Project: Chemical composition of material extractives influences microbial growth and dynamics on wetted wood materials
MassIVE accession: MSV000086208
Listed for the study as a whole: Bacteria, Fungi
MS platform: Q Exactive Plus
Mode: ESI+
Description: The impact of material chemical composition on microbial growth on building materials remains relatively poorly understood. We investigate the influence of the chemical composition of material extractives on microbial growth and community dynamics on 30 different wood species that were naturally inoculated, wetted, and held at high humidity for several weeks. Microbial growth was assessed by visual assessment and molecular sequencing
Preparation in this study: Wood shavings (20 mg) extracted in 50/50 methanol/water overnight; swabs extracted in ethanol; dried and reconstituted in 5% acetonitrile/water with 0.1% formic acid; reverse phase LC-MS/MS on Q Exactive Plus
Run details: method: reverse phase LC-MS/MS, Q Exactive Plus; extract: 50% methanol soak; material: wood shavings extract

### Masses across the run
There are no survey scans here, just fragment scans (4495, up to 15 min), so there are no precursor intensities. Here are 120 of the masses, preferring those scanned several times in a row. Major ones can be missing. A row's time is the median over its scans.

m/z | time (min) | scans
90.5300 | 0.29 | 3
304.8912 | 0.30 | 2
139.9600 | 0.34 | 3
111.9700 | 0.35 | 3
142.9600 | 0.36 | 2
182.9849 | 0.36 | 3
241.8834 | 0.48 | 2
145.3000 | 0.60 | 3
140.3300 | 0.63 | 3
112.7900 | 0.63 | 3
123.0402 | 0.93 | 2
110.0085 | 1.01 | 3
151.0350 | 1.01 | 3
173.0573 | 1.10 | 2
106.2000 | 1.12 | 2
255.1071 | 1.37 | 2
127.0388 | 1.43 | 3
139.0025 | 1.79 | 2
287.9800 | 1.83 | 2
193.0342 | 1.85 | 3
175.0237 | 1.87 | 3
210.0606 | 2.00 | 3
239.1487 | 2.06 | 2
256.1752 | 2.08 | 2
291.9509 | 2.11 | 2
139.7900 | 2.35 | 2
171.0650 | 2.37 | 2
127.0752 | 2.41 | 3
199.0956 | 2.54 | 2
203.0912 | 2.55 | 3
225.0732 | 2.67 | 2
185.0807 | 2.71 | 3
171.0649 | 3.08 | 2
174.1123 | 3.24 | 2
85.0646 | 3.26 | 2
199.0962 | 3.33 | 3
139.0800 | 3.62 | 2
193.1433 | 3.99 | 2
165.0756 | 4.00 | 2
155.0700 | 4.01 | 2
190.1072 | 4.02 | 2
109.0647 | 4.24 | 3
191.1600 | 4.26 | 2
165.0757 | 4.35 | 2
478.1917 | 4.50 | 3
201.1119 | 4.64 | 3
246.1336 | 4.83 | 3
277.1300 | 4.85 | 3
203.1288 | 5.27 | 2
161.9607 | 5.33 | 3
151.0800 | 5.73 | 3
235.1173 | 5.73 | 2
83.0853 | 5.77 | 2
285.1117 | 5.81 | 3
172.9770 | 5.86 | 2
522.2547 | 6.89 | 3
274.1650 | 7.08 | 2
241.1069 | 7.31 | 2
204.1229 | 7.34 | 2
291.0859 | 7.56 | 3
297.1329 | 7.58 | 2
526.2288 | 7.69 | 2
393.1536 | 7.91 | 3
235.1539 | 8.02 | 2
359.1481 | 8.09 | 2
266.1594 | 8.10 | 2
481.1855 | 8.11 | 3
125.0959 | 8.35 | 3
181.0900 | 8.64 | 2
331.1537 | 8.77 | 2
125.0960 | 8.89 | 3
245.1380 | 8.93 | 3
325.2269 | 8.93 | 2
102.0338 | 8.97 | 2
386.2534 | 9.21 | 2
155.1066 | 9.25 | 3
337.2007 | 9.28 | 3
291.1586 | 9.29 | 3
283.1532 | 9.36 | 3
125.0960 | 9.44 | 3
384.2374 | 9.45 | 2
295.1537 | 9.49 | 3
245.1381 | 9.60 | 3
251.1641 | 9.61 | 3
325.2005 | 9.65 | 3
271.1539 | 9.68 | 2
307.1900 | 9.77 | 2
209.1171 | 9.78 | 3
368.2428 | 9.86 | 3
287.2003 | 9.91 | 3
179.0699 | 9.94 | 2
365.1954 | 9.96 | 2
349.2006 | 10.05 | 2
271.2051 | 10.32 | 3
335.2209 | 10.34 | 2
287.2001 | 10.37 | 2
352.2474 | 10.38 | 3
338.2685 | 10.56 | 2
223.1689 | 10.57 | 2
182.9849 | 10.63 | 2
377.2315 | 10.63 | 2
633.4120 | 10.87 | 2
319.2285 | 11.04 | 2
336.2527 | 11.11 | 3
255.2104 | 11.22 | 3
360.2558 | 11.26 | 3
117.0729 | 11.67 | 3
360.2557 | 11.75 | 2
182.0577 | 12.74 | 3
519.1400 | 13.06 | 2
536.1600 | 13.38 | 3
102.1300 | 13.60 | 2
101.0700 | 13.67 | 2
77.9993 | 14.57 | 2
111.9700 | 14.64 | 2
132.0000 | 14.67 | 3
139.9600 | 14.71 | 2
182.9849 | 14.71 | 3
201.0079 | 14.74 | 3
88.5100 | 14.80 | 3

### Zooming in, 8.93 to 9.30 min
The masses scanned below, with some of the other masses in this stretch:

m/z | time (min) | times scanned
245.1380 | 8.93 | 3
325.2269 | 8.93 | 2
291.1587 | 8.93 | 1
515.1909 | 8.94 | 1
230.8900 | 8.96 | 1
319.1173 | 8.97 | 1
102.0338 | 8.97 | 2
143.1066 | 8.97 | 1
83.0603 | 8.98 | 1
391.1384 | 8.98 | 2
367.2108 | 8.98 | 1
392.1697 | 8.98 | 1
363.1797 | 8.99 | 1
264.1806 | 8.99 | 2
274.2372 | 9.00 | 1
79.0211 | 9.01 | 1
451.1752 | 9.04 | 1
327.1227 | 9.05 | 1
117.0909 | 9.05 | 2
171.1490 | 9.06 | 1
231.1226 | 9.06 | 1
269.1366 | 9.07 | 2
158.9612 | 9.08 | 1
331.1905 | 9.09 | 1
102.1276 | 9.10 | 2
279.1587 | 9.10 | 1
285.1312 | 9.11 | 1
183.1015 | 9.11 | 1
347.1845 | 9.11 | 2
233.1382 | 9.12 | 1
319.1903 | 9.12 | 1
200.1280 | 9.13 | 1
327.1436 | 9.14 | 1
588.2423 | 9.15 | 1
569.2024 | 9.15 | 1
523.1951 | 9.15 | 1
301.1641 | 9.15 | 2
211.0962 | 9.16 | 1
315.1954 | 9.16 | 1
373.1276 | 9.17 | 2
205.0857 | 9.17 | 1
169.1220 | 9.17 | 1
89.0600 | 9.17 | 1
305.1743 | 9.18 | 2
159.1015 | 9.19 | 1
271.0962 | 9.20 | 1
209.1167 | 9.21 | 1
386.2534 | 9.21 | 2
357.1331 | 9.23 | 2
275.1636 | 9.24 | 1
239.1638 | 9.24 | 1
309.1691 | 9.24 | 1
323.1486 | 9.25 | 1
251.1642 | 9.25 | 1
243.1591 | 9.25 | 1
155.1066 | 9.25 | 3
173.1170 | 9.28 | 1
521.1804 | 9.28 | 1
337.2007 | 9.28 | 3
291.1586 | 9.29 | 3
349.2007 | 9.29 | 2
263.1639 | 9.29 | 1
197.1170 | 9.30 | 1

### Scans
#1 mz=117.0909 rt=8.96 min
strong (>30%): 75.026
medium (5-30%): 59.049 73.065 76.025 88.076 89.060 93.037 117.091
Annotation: Composition C6H13O2+; not identified further. May be an in-source fragment. Some main peaks are unassigned, so the spectrum may be mixed.

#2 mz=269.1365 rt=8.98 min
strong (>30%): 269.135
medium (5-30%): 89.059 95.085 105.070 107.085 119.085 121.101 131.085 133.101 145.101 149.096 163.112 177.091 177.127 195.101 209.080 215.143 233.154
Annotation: Small ions: 163.112 C11H15O+, 149.096 C10H13O+, 145.101 C11H13+, 133.101 C10H13+, 131.085 C10H11+, 121.101 C9H13+, 119.085 C9H11+, 107.085 C8H11+, 105.070 C8H9+, 95.085 C7H11+, 89.059 C4H9O2+. Possible markers: 89.059 (polyethylene glycol unit).

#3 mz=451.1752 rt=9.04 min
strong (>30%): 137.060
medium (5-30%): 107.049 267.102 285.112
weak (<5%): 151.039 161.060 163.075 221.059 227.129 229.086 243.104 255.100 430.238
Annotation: Likely formula C26H26O7 ([M+H]+, ion C26H27O7+). Estimated probability 0.84.
Annotated peaks: 107.049 C7H7O+; 137.060 C8H9O2+; 161.060 C10H9O2+; 267.102 C17H15O3+; 285.112 C17H17O4+
Candidates for C26H26O7 [M+H]+, with the chance of each: COc1cc(C2Oc3cc(OCCO)c4c(c3CC2O)CCc2cc(O)ccc2-4)ccc1O 0.30; something else 0.70

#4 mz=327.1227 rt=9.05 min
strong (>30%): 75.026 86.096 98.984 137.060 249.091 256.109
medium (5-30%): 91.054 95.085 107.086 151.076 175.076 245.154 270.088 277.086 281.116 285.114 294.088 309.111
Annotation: Small ions: 151.076 C9H11O2+, 137.060 C8H9O2+, 107.086 C8H11+, 95.085 C7H11+, 91.054 C7H7+, 86.096 C5H12N+. Possible markers: 91.054 (benzyl or tropylium), 86.096 (leucine or isoleucine immonium).

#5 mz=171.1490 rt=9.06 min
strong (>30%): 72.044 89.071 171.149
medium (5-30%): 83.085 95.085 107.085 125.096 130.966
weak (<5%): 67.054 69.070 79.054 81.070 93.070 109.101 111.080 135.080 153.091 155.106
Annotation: Tentatively 3-Cyclohexyl-1,1-dimethylurea, CN(C)C(=O)NC1CCCCC1 or a related isomer (C9H18N2O, [M+H]+). Estimated probability 0.53.
Annotated peaks: 67.054 C5H7+; 69.070 C5H9+; 72.044 C3H6NO+; 79.054 C6H7+; 81.070 C6H9+; 83.085 C6H11+; 89.071 C3H9N2O+; 93.070 C7H9+; 95.085 C7H11+; 107.085 C8H11+; 109.101 C8H13+; 111.080 C7H11O+; 125.096 C8H13O+; 171.149 precursor
Candidates for C9H18N2O [M+H]+, with the chance of each: 3-Cyclohexyl-1,1-dimethylurea, CN(C)C(=O)NC1CCCCC1 0.31; something else 0.69

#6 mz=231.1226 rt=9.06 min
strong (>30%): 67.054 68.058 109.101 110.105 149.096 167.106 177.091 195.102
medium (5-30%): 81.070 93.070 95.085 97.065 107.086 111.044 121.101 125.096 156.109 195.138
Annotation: Best ion formula, uncertain: C11H19O5+. Estimated probability 0.63.
Annotated peaks: 67.054 C5H7+; 81.070 C6H9+; 93.070 C7H9+; 95.085 C7H11+; 97.065 C6H9O+; 107.086 C8H11+; 109.101 C8H13+; 111.044 C6H7O2+; 121.101 C9H13+; 125.096 C8H13O+; 149.096 C10H13O+; 167.106 C10H15O2+; 177.091 C11H13O2+; 195.102 C11H15O3+

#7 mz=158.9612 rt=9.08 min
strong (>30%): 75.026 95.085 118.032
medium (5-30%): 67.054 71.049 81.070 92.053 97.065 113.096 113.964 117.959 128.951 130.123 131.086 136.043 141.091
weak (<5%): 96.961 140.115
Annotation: Reads as inorganic or metal-containing ion. A better scan would help confirm this. Estimated probability 0.78.

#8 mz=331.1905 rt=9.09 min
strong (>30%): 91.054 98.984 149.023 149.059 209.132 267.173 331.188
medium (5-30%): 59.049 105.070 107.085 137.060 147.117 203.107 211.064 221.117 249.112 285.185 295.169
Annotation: Composition C20H27O4+; not identified further. Estimated probability 0.98.
Annotated peaks: 59.049 C3H7O+; 91.054 C7H7+; 105.070 C8H9+; 107.085 C8H11+; 137.060 C8H9O2+; 147.117 C11H15+; 149.023 C8H5O3+; 149.059 C9H9O2+; 203.107 C13H15O2+; 209.132 C16H17+; 221.117 C13H17O3+; 249.112 C14H17O4+; 267.173 C19H23O+; 285.185 C19H25O2+; 295.169 C20H23O2+; 331.188 precursor

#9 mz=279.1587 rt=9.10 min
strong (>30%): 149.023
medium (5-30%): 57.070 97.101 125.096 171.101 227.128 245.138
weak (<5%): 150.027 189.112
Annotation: Tentatively Dibutyl phthalate, CCCCOC(=O)c1ccccc1C(=O)OCCCC or a related isomer (C16H22O4, [M+H]+). Estimated probability 0.50. Likely class: Benzene and substituted derivatives.
Annotated peaks: 57.070 C4H9+; 97.101 C7H13+; 125.096 C8H13O+; 149.023 C8H5O3+; 171.101 C9H15O3+; 227.128 C12H19O4+

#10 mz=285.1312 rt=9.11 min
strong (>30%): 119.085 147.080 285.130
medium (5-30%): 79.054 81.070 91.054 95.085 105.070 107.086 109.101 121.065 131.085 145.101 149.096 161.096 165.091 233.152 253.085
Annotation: Small ions: 149.096 C10H13O+, 145.101 C11H13+, 131.085 C10H11+, 121.065 C8H9O+, 119.085 C9H11+, 109.101 C8H13+, 107.086 C8H11+, 105.070 C8H9+, 95.085 C7H11+, 91.054 C7H7+, 81.070 C6H9+, 79.054 C6H7+. Possible markers: 91.054 (benzyl or tropylium).

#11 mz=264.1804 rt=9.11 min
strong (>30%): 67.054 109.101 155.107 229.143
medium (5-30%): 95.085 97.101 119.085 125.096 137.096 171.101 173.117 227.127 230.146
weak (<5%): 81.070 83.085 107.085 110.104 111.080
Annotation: Tentatively the lipid MG 9:1;O (C12H22O5, [M+NH4]+). Estimated probability 0.54.
Annotated peaks: 67.054 C5H7+; 81.070 C6H9+; 83.085 C6H11+; 95.085 C7H11+; 97.101 C7H13+; 107.085 C8H11+; 109.101 C8H13+; 111.080 C7H11O+; 119.085 C9H11+; 125.096 C8H13O+; 137.096 C9H13O+; 155.107 C9H15O2+; 171.101 C9H15O3+; 173.117 C9H17O3+; 229.143 C12H21O4+

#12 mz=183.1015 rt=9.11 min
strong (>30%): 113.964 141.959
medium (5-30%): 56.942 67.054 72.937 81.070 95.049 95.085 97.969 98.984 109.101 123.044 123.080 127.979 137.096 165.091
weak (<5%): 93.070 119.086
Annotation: Best ion formula, uncertain: C10H15O3+. Some main peaks are unassigned, so the spectrum may be mixed.

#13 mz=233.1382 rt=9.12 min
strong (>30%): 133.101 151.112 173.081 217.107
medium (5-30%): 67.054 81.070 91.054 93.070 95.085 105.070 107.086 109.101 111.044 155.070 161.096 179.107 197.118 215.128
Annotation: Likely formula C11H20O5 ([M+H]+, ion C11H21O5+). Estimated probability 0.97.
Annotated peaks: 67.054 C5H7+; 81.070 C6H9+; 91.054 C7H7+; 93.070 C7H9+; 95.085 C7H11+; 105.070 C8H9+; 107.086 C8H11+; 109.101 C8H13+; 111.044 C6H7O2+; 133.101 C10H13+; 151.112 C10H15O+; 155.070 C8H11O3+; 161.096 C11H13O+; 173.081 C8H13O4+; 179.107 C11H15O2+; 197.118 C11H17O3+; 215.128 C11H19O4+; 217.107 C10H17O5+
Candidates for C11H20O5 [M+H]+, with the chance of each: 3-hydroxyundecanedioic acid, O=C(O)CCCCCCCC(O)CC(=O)O 0.15; something else 0.85

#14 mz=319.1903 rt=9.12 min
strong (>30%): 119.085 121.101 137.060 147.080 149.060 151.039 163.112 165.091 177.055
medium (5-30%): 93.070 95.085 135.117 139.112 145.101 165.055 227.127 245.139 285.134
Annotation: Composition C19H27O4+; not identified further. Estimated probability 0.99.
Annotated peaks: 93.070 C7H9+; 95.085 C7H11+; 119.085 C9H11+; 121.101 C9H13+; 135.117 C10H15+; 137.060 C8H9O2+; 139.112 C9H15O+; 145.101 C11H13+; 147.080 C10H11O+; 149.060 C9H9O2+; 151.039 C8H7O3+; 163.112 C11H15O+; 165.055 C9H9O3+; 165.091 C10H13O2+; 177.055 C10H9O3+; 227.127 C12H19O4+

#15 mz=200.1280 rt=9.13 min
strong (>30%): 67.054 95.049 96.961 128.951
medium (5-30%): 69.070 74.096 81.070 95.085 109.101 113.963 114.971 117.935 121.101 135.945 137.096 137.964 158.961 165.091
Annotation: Composition C10H18NO3+; not identified further. Estimated probability 0.99.
Annotated peaks: 67.054 C5H7+; 69.070 C5H9+; 81.070 C6H9+; 95.049 C6H7O+; 95.085 C7H11+; 109.101 C8H13+; 121.101 C9H13+; 137.096 C9H13O+; 165.091 C10H13O2+

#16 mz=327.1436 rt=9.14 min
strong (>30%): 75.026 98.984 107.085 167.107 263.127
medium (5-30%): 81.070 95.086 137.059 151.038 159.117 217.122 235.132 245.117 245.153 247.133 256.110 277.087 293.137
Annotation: Best ion formula, uncertain: C16H23O7+. Estimated probability 0.53.
Annotated peaks: 81.070 C6H9+; 95.086 C7H11+; 107.085 C8H11+; 137.059 C8H9O2+; 151.038 C8H7O3+; 159.117 C12H15+; 167.107 C10H15O2+; 217.122 C14H17O2+; 235.132 C14H19O3+; 245.117 C15H17O3+; 247.133 C15H19O3+; 256.110 C16H16O3+•; 263.127 C15H19O4+

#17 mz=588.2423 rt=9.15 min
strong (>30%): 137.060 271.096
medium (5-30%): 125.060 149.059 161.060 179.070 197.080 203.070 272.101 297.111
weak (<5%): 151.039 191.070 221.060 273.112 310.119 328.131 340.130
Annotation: Likely formula C30H34O11 ([M+NH4]+, ion C30H38NO11+). Estimated probability 0.99.
Annotated peaks: 125.060 C7H9O2+; 137.060 C8H9O2+; 149.059 C9H9O2+; 161.060 C10H9O2+; 179.070 C10H11O3+; 197.080 C10H13O4+; 203.070 C12H11O3+; 221.060 C15H9O2+; 271.096 C16H15O4+; 297.111 C18H17O4+

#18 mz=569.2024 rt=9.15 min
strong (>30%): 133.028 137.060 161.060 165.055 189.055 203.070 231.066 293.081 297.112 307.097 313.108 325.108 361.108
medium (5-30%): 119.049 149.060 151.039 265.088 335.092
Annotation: Small ions: 137.060 C8H9O2+. Tentative formulas, best first: C30H33O11+, score 0.40.

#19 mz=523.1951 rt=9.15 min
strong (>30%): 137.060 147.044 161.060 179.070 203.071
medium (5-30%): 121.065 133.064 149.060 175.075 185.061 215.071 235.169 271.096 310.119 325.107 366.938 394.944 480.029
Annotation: Composition C29H31O9+; not identified further. A better scan would help confirm this. Estimated probability 0.90.
Annotated peaks: 121.065 C8H9O+; 133.064 C9H9O+; 137.060 C8H9O2+; 147.044 C9H7O2+; 149.060 C9H9O2+; 161.060 C10H9O2+; 175.075 C11H11O2+; 179.070 C10H11O3+; 203.071 C12H11O3+; 235.169 C15H23O2+; 271.096 C16H15O4+; 325.107 C19H17O5+

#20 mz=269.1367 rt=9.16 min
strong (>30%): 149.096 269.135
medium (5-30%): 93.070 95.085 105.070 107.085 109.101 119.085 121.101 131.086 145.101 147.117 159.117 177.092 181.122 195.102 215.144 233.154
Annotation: Elutes with scan 11, and together they fit one molecule, C12H22O5, as [M+NH4]+ there and [M+Na]+ here. Without that clue: Small ions: 159.117 C12H15+, 149.096 C10H13O+, 147.117 C11H15+, 145.101 C11H13+, 131.086 C10H11+, 121.101 C9H13+, 119.085 C9H11+, 109.101 C8H13+, 107.085 C8H11+, 105.070 C8H9+, 95.085 C7H11+, 93.070 C7H9+. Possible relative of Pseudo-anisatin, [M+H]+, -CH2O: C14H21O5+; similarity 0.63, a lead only.

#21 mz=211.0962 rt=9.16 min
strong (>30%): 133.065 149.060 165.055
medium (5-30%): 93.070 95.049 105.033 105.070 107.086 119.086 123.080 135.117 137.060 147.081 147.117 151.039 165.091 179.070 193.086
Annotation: Composition C11H15O4+; not identified further. Estimated probability 1.00.
Annotated peaks: 93.070 C7H9+; 95.049 C6H7O+; 105.033 C7H5O+; 105.070 C8H9+; 107.086 C8H11+; 119.086 C9H11+; 123.080 C8H11O+; 133.065 C9H9O+; 137.060 C8H9O2+; 147.081 C10H11O+; 149.060 C9H9O2+; 151.039 C8H7O3+; 165.055 C9H9O3+; 165.091 C10H13O2+; 179.070 C10H11O3+; 193.086 C11H13O3+

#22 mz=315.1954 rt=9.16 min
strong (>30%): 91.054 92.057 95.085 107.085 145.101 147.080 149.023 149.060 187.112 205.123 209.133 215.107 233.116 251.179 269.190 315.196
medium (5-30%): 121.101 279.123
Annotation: Composition C20H27O3+; not identified further. Estimated probability 0.99.
Annotated peaks: 91.054 C7H7+; 95.085 C7H11+; 107.085 C8H11+; 121.101 C9H13+; 145.101 C11H13+; 147.080 C10H11O+; 149.023 C8H5O3+; 149.060 C9H9O2+; 187.112 C13H15O+; 205.123 C13H17O2+; 209.133 C16H17+; 215.107 C14H15O2+; 233.116 C14H17O3+; 251.179 C19H23+; 269.190 C19H25O+; 315.196 precursor

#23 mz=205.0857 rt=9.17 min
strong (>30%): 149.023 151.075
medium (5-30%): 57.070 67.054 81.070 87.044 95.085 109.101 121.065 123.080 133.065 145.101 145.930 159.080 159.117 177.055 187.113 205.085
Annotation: Composition C12H13O3+; not identified further. Estimated probability 1.00.
Annotated peaks: 57.070 C4H9+; 67.054 C5H7+; 81.070 C6H9+; 87.044 C4H7O2+; 121.065 C8H9O+; 123.080 C8H11O+; 133.065 C9H9O+; 149.023 C8H5O3+; 151.075 C9H11O2+; 159.080 C11H11O+; 177.055 C10H9O3+; 205.085 precursor

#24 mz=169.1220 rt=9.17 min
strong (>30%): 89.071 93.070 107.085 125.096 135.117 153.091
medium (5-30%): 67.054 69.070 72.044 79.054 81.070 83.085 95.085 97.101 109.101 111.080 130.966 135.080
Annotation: Likely formula C10H16O2 ([M+H]+, ion C10H17O2+). Estimated probability 0.81.
Annotated peaks: 67.054 C5H7+; 69.070 C5H9+; 79.054 C6H7+; 81.070 C6H9+; 83.085 C6H11+; 93.070 C7H9+; 95.085 C7H11+; 97.101 C7H13+; 107.085 C8H11+; 109.101 C8H13+; 111.080 C7H11O+; 125.096 C8H13O+; 135.080 C9H11O+; 153.091 C9H13O2+

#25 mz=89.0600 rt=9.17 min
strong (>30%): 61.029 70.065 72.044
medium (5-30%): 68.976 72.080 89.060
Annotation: Losses from the precursor: C2H4 to 61.029. Small ions: 61.029 C2H5O2+.

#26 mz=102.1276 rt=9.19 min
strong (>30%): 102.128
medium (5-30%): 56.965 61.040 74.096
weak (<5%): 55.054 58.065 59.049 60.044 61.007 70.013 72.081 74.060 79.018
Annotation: Tentatively Triethylamine, CCN(CC)CC (C6H15N, [M+H]+).

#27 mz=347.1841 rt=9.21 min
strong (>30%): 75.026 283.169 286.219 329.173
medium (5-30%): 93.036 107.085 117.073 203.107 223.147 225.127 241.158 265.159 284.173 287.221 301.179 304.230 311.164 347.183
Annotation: Composition C20H27O5+; not identified further. Some main peaks are unassigned, so the spectrum may be mixed.

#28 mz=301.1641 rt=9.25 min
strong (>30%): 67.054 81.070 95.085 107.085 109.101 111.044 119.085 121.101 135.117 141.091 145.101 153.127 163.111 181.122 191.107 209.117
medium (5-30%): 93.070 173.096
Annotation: Best ion formula, uncertain: C15H25O6+. Estimated probability 0.88.
Annotated peaks: 67.054 C5H7+; 81.070 C6H9+; 93.070 C7H9+; 95.085 C7H11+; 107.085 C8H11+; 109.101 C8H13+; 111.044 C6H7O2+; 119.085 C9H11+; 121.101 C9H13+; 135.117 C10H15+; 141.091 C8H13O2+; 145.101 C11H13+; 153.127 C10H17O+; 163.111 C11H15O+; 173.096 C12H13O+; 181.122 C11H17O2+; 191.107 C12H15O2+; 209.117 C12H17O3+

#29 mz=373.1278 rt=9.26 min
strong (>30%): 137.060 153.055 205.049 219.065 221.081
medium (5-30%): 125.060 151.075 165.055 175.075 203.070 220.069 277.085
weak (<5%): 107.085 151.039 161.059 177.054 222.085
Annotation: Composition C20H21O7+; not identified further. Estimated probability 0.95.
Annotated peaks: 125.060 C7H9O2+; 137.060 C8H9O2+; 151.039 C8H7O3+; 151.075 C9H11O2+; 153.055 C8H9O3+; 165.055 C9H9O3+; 175.075 C11H11O2+; 177.054 C10H9O3+; 203.070 C12H11O3+; 205.049 C11H9O4+; 219.065 C12H11O4+; 221.081 C12H13O4+; 277.085 C18H13O3+

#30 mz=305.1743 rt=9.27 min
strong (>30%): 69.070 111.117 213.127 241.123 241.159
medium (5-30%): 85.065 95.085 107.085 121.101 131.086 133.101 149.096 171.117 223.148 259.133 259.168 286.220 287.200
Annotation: Composition C18H25O4+; not identified further. Estimated probability 0.99.
Annotated peaks: 69.070 C5H9+; 85.065 C5H9O+; 95.085 C7H11+; 107.085 C8H11+; 111.117 C8H15+; 121.101 C9H13+; 131.086 C10H11+; 133.101 C10H13+; 149.096 C10H13O+; 171.117 C13H15+; 213.127 C15H17O+; 223.148 C17H19+; 241.123 C16H17O2+; 241.159 C17H21O+; 259.133 C16H19O3+; 259.168 C17H23O2+

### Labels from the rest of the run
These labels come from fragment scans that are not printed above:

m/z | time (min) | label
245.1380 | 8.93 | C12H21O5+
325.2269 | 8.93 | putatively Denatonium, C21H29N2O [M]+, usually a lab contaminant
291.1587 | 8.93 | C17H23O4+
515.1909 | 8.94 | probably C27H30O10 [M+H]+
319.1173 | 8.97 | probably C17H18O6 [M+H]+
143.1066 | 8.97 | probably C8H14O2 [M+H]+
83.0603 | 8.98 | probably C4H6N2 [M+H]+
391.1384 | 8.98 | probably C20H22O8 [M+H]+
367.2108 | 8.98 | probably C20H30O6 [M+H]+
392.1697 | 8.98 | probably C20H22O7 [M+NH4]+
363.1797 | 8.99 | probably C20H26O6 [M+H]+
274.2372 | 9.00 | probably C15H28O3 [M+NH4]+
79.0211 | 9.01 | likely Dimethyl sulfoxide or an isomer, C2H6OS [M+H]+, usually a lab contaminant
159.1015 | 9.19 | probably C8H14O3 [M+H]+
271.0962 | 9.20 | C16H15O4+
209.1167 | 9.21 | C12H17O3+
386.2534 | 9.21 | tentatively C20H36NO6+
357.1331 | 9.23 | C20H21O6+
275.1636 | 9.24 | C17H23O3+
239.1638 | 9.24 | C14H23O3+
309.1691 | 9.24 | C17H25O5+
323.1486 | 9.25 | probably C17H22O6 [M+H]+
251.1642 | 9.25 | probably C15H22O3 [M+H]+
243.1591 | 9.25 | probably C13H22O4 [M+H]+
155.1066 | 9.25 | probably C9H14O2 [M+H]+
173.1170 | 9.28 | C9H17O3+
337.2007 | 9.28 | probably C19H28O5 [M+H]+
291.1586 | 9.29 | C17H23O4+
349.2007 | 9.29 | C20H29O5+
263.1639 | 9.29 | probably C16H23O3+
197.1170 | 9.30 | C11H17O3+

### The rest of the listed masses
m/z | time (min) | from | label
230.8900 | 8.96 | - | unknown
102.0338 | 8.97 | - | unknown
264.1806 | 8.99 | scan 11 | tentatively MG 9:1;O, C12H22O5 [M+NH4]+
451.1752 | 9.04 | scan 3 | probably C26H26O7 [M+H]+
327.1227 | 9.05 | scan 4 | unknown
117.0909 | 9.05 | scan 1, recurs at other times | probably C6H13O2+ (the spectrum may be mixed) (perhaps background, or a peak's tail)
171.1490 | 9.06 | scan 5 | tentatively 3-Cyclohexyl-1,1-dimethylurea or an isomer, C9H18N2O [M+H]+
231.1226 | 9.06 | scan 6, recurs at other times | tentatively C11H19O5+ (perhaps background, or a peak's tail)
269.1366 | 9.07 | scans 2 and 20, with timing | probably [M+Na]+ of the molecule that gives 264.1806 (tentatively MG 9:1;O)
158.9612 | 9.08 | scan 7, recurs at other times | probably an inorganic or metal-containing ion (perhaps background, or a peak's tail)
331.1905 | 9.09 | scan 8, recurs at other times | C20H27O4+ (perhaps background, or a peak's tail)
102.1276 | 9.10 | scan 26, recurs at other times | tentatively Triethylamine, C6H15N [M+H]+, usually a lab contaminant (perhaps background, or a peak's tail)
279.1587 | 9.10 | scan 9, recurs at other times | tentatively Dibutyl phthalate or an isomer, C16H22O4 [M+H]+, usually a lab contaminant (perhaps background, or a peak's tail)
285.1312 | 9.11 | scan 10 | unknown
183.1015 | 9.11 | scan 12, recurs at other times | tentatively C10H15O3+ (the spectrum may be mixed) (perhaps background, or a peak's tail)
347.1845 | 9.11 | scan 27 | probably C20H27O5+ (the spectrum may be mixed)
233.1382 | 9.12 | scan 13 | probably C11H20O5 [M+H]+
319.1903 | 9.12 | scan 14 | C19H27O4+
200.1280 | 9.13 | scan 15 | C10H18NO3+
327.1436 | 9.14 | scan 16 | tentatively C16H23O7+
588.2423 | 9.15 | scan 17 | probably C30H34O11 [M+NH4]+
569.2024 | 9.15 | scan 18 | unknown
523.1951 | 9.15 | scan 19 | probably C29H31O9+
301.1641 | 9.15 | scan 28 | tentatively C15H25O6+
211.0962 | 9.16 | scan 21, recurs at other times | C11H15O4+ (perhaps background, or a peak's tail)
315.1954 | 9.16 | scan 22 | C20H27O3+
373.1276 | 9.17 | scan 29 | C20H21O7+
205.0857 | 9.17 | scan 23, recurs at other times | C12H13O3+ (perhaps background, or a peak's tail)
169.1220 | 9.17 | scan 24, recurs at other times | probably C10H16O2 [M+H]+ (perhaps background, or a peak's tail)
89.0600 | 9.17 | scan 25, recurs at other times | unknown (perhaps background, or a peak's tail)
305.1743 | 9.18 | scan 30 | C18H25O4+
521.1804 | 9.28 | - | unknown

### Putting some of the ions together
- At 8.99 min, 2 masses probably come from one molecule, tentatively MG 9:1;O (C12H22O5): 264.1806 [M+NH4]+ and 269.1366 [M+Na]+.